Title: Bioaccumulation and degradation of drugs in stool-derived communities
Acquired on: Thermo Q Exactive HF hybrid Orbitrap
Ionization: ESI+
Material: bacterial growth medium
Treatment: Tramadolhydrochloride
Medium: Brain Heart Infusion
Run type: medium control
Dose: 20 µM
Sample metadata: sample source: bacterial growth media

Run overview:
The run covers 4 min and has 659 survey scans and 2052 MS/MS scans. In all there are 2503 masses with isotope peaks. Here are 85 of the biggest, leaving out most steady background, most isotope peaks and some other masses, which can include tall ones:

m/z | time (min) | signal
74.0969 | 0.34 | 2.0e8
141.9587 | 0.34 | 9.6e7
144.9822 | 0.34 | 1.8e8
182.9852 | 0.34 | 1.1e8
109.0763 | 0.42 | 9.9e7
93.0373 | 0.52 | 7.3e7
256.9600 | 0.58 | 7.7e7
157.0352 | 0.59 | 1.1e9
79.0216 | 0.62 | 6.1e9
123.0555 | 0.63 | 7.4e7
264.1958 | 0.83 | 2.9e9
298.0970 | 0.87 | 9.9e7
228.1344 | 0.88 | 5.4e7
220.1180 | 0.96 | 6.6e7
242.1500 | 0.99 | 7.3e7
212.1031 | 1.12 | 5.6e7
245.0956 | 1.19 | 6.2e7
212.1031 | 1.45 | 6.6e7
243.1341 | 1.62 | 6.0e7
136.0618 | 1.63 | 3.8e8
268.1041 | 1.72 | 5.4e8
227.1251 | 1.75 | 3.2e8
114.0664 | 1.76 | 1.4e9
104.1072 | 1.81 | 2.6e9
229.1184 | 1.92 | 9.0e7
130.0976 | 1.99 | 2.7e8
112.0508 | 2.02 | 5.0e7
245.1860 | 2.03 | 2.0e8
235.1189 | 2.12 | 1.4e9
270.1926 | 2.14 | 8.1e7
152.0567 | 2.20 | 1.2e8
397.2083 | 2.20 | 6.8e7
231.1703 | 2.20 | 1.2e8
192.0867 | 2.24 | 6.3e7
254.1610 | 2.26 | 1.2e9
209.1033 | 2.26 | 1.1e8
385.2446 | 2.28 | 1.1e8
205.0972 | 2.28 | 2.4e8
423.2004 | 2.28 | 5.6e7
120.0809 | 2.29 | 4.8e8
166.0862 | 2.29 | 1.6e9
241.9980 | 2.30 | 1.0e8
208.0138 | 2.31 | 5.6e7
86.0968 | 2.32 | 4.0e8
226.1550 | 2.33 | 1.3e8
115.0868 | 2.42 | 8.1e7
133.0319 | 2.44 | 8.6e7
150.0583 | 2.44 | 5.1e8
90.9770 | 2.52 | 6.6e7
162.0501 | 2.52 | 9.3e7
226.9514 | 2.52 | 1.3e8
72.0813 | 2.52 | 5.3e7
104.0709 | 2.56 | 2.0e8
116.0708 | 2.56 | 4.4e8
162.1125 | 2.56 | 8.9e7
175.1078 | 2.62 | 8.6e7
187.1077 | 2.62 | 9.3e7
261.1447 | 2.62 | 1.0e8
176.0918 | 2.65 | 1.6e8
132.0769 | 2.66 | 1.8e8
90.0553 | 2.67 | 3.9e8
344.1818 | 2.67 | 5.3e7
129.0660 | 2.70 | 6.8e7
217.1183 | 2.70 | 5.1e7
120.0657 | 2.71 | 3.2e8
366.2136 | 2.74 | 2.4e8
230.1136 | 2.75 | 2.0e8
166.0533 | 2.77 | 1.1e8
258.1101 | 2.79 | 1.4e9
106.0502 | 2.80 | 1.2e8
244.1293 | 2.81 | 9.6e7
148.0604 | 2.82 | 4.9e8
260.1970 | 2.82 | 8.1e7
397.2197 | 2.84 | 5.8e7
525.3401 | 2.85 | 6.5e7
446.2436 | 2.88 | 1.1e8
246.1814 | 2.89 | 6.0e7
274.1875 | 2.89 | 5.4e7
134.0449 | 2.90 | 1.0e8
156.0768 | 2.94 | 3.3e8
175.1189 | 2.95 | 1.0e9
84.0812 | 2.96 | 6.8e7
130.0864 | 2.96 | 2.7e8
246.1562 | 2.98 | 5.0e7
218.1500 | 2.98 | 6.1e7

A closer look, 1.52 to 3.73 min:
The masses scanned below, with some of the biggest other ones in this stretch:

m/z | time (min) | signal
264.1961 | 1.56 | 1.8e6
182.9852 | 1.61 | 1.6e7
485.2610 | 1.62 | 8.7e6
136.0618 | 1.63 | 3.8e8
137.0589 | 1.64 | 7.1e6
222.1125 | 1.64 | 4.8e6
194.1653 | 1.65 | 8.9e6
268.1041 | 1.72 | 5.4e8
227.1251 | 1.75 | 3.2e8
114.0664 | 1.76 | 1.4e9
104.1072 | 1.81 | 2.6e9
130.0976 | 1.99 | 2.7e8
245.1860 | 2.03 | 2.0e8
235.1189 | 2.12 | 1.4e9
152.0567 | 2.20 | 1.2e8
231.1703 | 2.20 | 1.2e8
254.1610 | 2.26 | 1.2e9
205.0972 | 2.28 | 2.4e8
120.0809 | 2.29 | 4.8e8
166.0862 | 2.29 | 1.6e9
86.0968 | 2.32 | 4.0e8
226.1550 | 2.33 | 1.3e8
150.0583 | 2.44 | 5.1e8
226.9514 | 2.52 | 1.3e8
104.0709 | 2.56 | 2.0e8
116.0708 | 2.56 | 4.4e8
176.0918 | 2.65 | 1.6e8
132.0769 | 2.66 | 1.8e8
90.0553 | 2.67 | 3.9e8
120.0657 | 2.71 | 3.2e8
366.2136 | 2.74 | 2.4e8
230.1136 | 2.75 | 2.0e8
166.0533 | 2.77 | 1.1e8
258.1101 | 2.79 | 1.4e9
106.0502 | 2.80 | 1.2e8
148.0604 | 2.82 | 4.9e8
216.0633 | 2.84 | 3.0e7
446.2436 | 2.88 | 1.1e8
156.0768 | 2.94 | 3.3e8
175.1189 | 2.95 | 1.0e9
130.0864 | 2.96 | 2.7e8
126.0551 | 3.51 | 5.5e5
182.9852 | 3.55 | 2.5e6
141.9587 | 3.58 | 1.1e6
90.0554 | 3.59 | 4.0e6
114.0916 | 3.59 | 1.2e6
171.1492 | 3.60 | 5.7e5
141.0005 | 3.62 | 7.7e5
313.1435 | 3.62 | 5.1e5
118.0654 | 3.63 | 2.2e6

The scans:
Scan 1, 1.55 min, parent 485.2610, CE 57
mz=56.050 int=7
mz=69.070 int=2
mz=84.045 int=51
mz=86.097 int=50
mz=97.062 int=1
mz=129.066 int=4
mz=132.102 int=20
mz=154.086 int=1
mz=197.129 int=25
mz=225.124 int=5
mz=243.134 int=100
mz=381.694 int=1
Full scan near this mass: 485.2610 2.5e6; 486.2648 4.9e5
Tentative composition C22H37N4O8+. Estimated probability 0.90.
Peaks: 243.134 = C11H19N2O4+; 225.124 = C11H17N2O3+; 197.129 = C10H17N2O2+; 132.102 = C6H14NO2+; 129.066 = C5H9N2O2+; 86.097 = C5H12N+; 84.045 = C4H6NO+; 56.050 = C3H6N+

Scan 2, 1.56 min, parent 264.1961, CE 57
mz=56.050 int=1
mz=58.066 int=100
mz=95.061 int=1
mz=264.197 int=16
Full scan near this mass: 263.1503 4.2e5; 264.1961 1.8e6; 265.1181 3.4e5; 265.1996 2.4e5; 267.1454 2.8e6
C16H26NO2+; most likely C16H25NO2 as [M+H]+. No structure assigned. Estimated probability 0.71.
Peaks: 264.197 = C16H26NO2+ (precursor); 58.066 = C3H8N+
Chance of each structure for C16H25NO2 [M+H]+: Tramadol, COc1cccc(C2(O)CCCCC2CN(C)C)c1 (34%); other (66%)

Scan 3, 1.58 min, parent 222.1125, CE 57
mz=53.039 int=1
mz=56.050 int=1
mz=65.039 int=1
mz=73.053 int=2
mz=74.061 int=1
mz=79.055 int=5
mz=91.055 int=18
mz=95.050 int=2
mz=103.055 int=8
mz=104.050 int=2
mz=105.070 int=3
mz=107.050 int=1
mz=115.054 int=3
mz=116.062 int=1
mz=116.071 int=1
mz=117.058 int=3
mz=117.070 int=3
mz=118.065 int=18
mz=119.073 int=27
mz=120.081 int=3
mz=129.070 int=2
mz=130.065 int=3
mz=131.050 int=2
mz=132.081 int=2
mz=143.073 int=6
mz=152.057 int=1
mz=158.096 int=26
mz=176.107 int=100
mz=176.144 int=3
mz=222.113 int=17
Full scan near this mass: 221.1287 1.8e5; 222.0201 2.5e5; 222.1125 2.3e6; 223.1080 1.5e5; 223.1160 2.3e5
Tentatively 2-(2-oxopropylamino)-3-phenylpropanoic acid, CC(=O)CNC(Cc1ccccc1)C(=O)O (C12H15NO3, [M+H]+). Estimated probability 0.65.
Peaks: 222.113 = C12H16NO3+ (precursor); 176.107 = C11H14NO+ (loss of CH2O2); 158.096 = C11H12N+ (loss of CH2O2 + H2O); 119.073 = C8H9N+•; 118.065 = C8H8N+; 103.055 = C8H7+; 91.055 = C7H7+; 79.055 = C6H7+
Chance of each structure for C12H15NO3 [M+H]+: 2-(2-oxopropylamino)-3-phenylpropanoic acid, CC(=O)CNC(Cc1ccccc1)C(=O)O (65%); other (35%)

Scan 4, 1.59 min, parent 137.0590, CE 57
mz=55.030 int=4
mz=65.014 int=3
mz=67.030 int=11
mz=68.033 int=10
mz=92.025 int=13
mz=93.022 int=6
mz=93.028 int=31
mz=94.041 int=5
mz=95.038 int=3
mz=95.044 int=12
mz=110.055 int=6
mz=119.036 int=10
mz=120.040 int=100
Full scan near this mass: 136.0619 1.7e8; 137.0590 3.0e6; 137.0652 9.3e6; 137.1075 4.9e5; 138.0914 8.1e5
Low-mass fragments fit 92.025 C4H2N3+, 67.030 C3H3N2+. The spectrum may be mixed.

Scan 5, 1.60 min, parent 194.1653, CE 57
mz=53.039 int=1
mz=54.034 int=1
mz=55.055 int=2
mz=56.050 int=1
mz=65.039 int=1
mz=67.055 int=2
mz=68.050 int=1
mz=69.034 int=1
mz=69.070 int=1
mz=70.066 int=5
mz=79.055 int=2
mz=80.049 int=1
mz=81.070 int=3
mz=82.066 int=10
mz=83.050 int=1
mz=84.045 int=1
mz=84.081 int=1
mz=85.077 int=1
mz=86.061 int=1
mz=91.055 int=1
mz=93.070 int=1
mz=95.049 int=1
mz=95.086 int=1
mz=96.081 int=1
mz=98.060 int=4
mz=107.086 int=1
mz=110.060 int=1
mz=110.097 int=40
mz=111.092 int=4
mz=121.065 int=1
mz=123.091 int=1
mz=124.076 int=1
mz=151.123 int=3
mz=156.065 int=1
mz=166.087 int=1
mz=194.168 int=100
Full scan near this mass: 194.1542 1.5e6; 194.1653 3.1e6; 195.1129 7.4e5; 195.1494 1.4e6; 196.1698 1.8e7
Candidate ion formulas, none certain: C11H20N3+ 0.83. If right, neutral C11H19N3, [M+H]+. Assuming C11H20N3+: fragments: 151.123 C9H15N2+, 111.092 C6H11N2+, 110.097 C7H12N+, 82.066 C5H8N+, 81.070 C6H9+, 79.055 C6H7+, 70.066 C4H8N+, 67.055 C5H7+.

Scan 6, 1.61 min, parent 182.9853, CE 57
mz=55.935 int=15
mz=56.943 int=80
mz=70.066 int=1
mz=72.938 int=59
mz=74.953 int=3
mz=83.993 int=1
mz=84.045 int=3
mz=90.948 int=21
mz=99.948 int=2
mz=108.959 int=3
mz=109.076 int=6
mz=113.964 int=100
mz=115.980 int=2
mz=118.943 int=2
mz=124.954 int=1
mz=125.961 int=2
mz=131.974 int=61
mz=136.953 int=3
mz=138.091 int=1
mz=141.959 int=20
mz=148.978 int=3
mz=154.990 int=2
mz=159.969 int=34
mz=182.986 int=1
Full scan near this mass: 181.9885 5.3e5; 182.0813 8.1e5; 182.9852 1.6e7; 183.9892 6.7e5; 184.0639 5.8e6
Reads as inorganic or metal-containing ion. Estimated probability 0.80.

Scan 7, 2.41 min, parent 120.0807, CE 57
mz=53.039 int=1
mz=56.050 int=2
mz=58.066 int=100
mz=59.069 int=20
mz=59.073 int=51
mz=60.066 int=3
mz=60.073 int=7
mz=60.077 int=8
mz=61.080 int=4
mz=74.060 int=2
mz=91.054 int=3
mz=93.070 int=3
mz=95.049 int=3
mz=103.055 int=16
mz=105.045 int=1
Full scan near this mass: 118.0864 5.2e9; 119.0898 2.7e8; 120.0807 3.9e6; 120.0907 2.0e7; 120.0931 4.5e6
Ion formula C8H10N+; adduct and structure open. Possibly formed in the source. The spectrum may be mixed.

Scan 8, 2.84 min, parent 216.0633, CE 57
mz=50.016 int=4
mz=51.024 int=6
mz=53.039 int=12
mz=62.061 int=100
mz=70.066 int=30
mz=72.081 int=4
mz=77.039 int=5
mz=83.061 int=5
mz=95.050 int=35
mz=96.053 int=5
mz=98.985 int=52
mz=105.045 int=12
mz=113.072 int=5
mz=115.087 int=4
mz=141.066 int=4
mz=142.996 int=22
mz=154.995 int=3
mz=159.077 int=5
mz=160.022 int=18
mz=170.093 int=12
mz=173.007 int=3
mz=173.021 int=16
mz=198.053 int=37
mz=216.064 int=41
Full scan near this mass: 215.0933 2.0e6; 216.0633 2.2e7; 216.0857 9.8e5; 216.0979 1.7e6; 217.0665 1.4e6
[M+H]+ of C5H14NO6P, probably glycerol-3-phosphoethanolamine, NCCOP(=O)(O)OCC(O)CO. Estimated probability 0.87.
Peaks: 216.064 = C5H15NO6P+ (precursor); 198.053 = C5H13NO5P+ (loss of H2O); 173.021 = C3H10O6P+ (loss of C2H5N); 98.985 = H4O4P+; 70.066 = C4H8N+; 62.061 = C2H8NO+; 53.039 = C4H5+; 51.024 = C4H3+
Chance of each structure for C5H14NO6P [M+H]+: glycerol-3-phosphoethanolamine, NCCOP(=O)(O)OCC(O)CO (87%); other (13%)

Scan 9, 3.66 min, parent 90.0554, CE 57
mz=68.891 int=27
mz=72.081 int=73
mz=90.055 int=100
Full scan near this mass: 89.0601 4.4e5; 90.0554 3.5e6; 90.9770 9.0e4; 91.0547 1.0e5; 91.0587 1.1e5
Ion formula C3H8NO2+; adduct and structure open. This scan alone may not settle the call.

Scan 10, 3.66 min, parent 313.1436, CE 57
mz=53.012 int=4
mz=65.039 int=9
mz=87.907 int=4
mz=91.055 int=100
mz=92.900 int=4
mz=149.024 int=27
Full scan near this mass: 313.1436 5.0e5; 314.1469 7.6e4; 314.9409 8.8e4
Likely Benzyl butyl phthalate, CCCCOC(=O)c1ccccc1C(=O)OCc1ccccc1 or a close isomer (C19H20O4, [M+H]+). Estimated probability 0.85.
Peaks: 149.024 = C8H5O3+; 91.055 = C7H7+; 65.039 = C5H5+

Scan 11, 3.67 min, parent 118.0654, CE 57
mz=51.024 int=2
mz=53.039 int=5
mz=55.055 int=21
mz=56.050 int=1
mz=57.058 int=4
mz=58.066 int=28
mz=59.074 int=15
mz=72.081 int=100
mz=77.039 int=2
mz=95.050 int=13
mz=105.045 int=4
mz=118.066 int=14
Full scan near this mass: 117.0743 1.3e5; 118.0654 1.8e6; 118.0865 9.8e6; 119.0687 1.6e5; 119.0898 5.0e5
Ion formula C8H8N+; adduct and structure open. Much of the strong signal is not assigned to this ion. The spectrum may be mixed.

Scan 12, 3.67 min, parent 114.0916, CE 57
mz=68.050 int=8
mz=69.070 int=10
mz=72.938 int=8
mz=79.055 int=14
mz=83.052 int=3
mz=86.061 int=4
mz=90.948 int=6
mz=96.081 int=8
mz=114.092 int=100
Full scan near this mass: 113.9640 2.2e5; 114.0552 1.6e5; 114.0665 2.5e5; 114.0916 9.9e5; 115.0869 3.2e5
Tentatively Caprolactam, OC1=NCCCCC1 (C6H11NO, [M+H]+). Estimated probability 0.65.
Peaks: 114.092 = C6H12NO+ (precursor); 96.081 = C6H10N+ (loss of H2O); 86.061 = C4H8NO+ (loss of C2H4); 79.055 = C6H7+ (loss of H2O + NH3); 69.070 = C5H9+ (loss of CH3NO); 68.050 = C4H6N+ (loss of C2H6O)
Chance of each structure: Caprolactam, OC1=NCCCCC1 as [M+H]+ (65%); Aminocaproic acid, NCCCCCC(=O)O as [M+H-H2O]+ (4%); other (31%)

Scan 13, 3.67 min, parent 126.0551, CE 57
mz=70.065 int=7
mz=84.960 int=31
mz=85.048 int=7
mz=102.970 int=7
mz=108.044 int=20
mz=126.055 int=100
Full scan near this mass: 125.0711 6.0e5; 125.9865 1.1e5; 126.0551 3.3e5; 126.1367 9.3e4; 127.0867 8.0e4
Tentative composition C6H8NO2+.

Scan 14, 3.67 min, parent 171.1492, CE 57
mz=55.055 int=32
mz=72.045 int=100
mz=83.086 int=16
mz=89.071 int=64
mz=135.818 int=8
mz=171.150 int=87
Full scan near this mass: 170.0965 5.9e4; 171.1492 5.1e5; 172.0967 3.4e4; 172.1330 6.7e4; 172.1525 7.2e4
Tentatively 3-Cyclohexyl-1,1-dimethylurea, CN(C)C(=O)NC1CCCCC1 (C9H18N2O, [M+H]+). Estimated probability 0.52.
Peaks: 171.150 = C9H19N2O+ (precursor); 89.071 = C3H9N2O+ (loss of C6H10); 83.086 = C6H11+ (loss of C3H8N2O); 72.045 = C3H6NO+ (loss of C6H13N); 55.055 = C4H7+
Chance of each structure for C9H18N2O [M+H]+: 3-Cyclohexyl-1,1-dimethylurea, CN(C)C(=O)NC1CCCCC1 (52%); other (48%)

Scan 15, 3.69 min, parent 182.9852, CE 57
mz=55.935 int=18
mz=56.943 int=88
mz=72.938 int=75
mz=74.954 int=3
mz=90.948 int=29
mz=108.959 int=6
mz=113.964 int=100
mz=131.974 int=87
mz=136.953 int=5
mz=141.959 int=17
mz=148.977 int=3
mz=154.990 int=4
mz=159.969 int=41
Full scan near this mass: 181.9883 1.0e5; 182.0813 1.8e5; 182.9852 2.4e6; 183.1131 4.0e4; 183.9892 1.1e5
Reads as inorganic or metal-containing ion. Estimated probability 0.80.

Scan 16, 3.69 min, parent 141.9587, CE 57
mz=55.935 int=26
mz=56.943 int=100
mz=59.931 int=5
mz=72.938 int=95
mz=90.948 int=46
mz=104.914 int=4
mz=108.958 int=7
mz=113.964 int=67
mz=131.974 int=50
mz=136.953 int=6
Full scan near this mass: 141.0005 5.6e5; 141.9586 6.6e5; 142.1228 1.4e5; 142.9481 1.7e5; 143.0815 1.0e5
Reads as inorganic or metal-containing ion. Estimated probability 0.80.

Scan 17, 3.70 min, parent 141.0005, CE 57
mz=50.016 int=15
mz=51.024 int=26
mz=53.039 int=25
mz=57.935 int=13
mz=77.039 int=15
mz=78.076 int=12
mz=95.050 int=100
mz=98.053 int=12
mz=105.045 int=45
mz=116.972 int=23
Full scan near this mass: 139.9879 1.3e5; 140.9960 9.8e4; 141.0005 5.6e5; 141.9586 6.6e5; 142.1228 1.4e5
Ion formula C6H5O2S+; adduct and structure open. Much of the strong signal is not assigned to this ion.

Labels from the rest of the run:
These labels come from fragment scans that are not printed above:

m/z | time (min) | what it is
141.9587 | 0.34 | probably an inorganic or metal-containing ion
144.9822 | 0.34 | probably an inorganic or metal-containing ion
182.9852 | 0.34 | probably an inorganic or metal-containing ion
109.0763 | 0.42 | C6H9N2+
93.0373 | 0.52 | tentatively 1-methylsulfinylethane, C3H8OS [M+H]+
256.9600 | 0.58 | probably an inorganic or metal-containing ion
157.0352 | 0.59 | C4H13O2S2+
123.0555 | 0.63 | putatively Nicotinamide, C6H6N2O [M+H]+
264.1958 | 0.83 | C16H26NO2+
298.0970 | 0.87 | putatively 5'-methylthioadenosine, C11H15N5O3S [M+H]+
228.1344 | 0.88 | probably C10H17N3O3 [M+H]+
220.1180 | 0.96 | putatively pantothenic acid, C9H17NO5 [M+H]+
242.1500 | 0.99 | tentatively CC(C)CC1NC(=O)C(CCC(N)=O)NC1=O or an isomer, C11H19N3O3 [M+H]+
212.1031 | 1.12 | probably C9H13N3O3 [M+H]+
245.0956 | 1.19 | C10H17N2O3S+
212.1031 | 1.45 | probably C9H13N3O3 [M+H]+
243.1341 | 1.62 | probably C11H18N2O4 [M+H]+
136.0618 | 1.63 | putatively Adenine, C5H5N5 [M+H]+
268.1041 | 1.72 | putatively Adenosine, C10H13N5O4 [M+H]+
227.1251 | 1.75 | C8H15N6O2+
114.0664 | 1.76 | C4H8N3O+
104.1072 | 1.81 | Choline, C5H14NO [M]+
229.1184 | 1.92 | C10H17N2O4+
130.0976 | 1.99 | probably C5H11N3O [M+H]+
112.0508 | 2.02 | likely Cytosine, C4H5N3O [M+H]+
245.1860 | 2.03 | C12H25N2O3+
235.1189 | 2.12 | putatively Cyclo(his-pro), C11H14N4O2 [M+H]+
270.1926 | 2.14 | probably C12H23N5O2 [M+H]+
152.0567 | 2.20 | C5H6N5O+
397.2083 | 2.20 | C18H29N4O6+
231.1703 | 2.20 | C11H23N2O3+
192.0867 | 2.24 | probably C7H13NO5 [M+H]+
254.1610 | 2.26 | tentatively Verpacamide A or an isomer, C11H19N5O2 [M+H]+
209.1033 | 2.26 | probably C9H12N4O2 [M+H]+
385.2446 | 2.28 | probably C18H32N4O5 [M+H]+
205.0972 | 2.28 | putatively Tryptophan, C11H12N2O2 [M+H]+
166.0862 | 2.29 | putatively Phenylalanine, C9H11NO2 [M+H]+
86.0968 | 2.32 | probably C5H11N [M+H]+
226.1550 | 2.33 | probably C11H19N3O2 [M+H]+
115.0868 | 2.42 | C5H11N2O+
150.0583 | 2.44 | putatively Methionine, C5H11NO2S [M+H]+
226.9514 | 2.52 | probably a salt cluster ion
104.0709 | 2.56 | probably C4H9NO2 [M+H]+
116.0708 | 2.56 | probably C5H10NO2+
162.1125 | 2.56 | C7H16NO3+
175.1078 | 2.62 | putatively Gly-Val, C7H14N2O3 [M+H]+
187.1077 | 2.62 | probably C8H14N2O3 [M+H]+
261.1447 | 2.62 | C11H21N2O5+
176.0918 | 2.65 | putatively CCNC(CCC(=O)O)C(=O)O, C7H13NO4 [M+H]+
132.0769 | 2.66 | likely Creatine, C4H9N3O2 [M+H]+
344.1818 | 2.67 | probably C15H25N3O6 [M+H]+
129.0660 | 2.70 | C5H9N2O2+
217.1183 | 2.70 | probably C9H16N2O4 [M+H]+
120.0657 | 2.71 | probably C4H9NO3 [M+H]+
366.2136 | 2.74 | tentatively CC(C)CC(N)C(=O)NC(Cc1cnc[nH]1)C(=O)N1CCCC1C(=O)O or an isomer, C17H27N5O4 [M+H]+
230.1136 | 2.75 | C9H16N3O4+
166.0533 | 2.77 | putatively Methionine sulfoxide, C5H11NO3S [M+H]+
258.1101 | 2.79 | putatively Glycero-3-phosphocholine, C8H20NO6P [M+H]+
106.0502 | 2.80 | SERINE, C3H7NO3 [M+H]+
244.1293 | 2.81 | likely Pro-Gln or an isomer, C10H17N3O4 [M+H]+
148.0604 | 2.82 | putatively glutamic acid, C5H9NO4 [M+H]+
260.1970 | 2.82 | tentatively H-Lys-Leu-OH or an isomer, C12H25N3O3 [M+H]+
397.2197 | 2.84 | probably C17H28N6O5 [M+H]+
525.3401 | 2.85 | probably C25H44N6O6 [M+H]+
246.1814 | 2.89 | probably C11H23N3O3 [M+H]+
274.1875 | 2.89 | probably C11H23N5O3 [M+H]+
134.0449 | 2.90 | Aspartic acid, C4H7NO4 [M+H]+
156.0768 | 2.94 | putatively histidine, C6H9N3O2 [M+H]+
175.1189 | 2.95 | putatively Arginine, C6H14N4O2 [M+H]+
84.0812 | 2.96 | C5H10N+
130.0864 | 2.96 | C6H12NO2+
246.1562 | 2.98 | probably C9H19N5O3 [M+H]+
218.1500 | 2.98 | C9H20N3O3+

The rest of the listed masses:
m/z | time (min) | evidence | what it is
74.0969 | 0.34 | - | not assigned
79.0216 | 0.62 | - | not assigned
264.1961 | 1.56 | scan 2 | probably C16H25NO2 [M+H]+
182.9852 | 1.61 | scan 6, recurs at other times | probably an inorganic or metal-containing ion (perhaps background, or a peak's tail)
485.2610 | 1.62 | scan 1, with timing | probably [2M+H]+ of the molecule that gives 243.1341 (C11H18N2O4)
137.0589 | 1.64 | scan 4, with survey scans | probably an isotope peak of 136.0618
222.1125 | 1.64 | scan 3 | tentatively 2-(2-oxopropylamino)-3-phenylpropanoic acid, C12H15NO3 [M+H]+
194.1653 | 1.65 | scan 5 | not assigned
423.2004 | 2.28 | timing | probably [M+K]+ of the molecule that gives 385.2446 (C18H32N4O5)
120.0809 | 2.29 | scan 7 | probably C8H10N+ (the spectrum may be mixed)
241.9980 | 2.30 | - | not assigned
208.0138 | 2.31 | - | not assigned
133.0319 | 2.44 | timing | probably [M+H-NH3]+ of the molecule that gives 150.0583 (putatively Methionine)
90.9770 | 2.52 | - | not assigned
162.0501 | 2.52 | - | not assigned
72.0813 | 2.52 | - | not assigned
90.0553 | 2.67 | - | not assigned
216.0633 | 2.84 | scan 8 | likely glycerol-3-phosphoethanolamine, C5H14NO6P [M+H]+
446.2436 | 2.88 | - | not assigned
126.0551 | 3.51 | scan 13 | tentatively C6H8NO2+
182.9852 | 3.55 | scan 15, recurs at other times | probably an inorganic or metal-containing ion (perhaps background, or a peak's tail)
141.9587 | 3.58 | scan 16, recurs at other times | probably an inorganic or metal-containing ion (perhaps background, or a peak's tail)
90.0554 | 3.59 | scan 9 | probably C3H8NO2+
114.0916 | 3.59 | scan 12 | tentatively Caprolactam, C6H11NO [M+H]+, usually a lab contaminant
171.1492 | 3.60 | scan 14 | tentatively 3-Cyclohexyl-1,1-dimethylurea, C9H18N2O [M+H]+
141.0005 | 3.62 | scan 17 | probably C6H5O2S+ (the spectrum may be mixed)
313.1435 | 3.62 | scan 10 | likely Benzyl butyl phthalate or an isomer, C19H20O4 [M+H]+, usually a lab contaminant
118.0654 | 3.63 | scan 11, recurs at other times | probably C8H8N+ (the spectrum may be mixed) (perhaps background, or a peak's tail)

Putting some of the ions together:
- At 1.62 min, 2 masses probably come from one molecule, C11H18N2O4: 243.1341 [M+H]+ and 485.2610 [2M+H]+.
- At 2.28 min, 2 masses probably come from one molecule, C18H32N4O5: 385.2446 [M+H]+ and 423.2004 [M+K]+.
- At 2.44 min, 2 masses probably come from one molecule, putatively Methionine (C5H11NO2S): 150.0583 [M+H]+ and 133.0319 [M+H-NH3]+.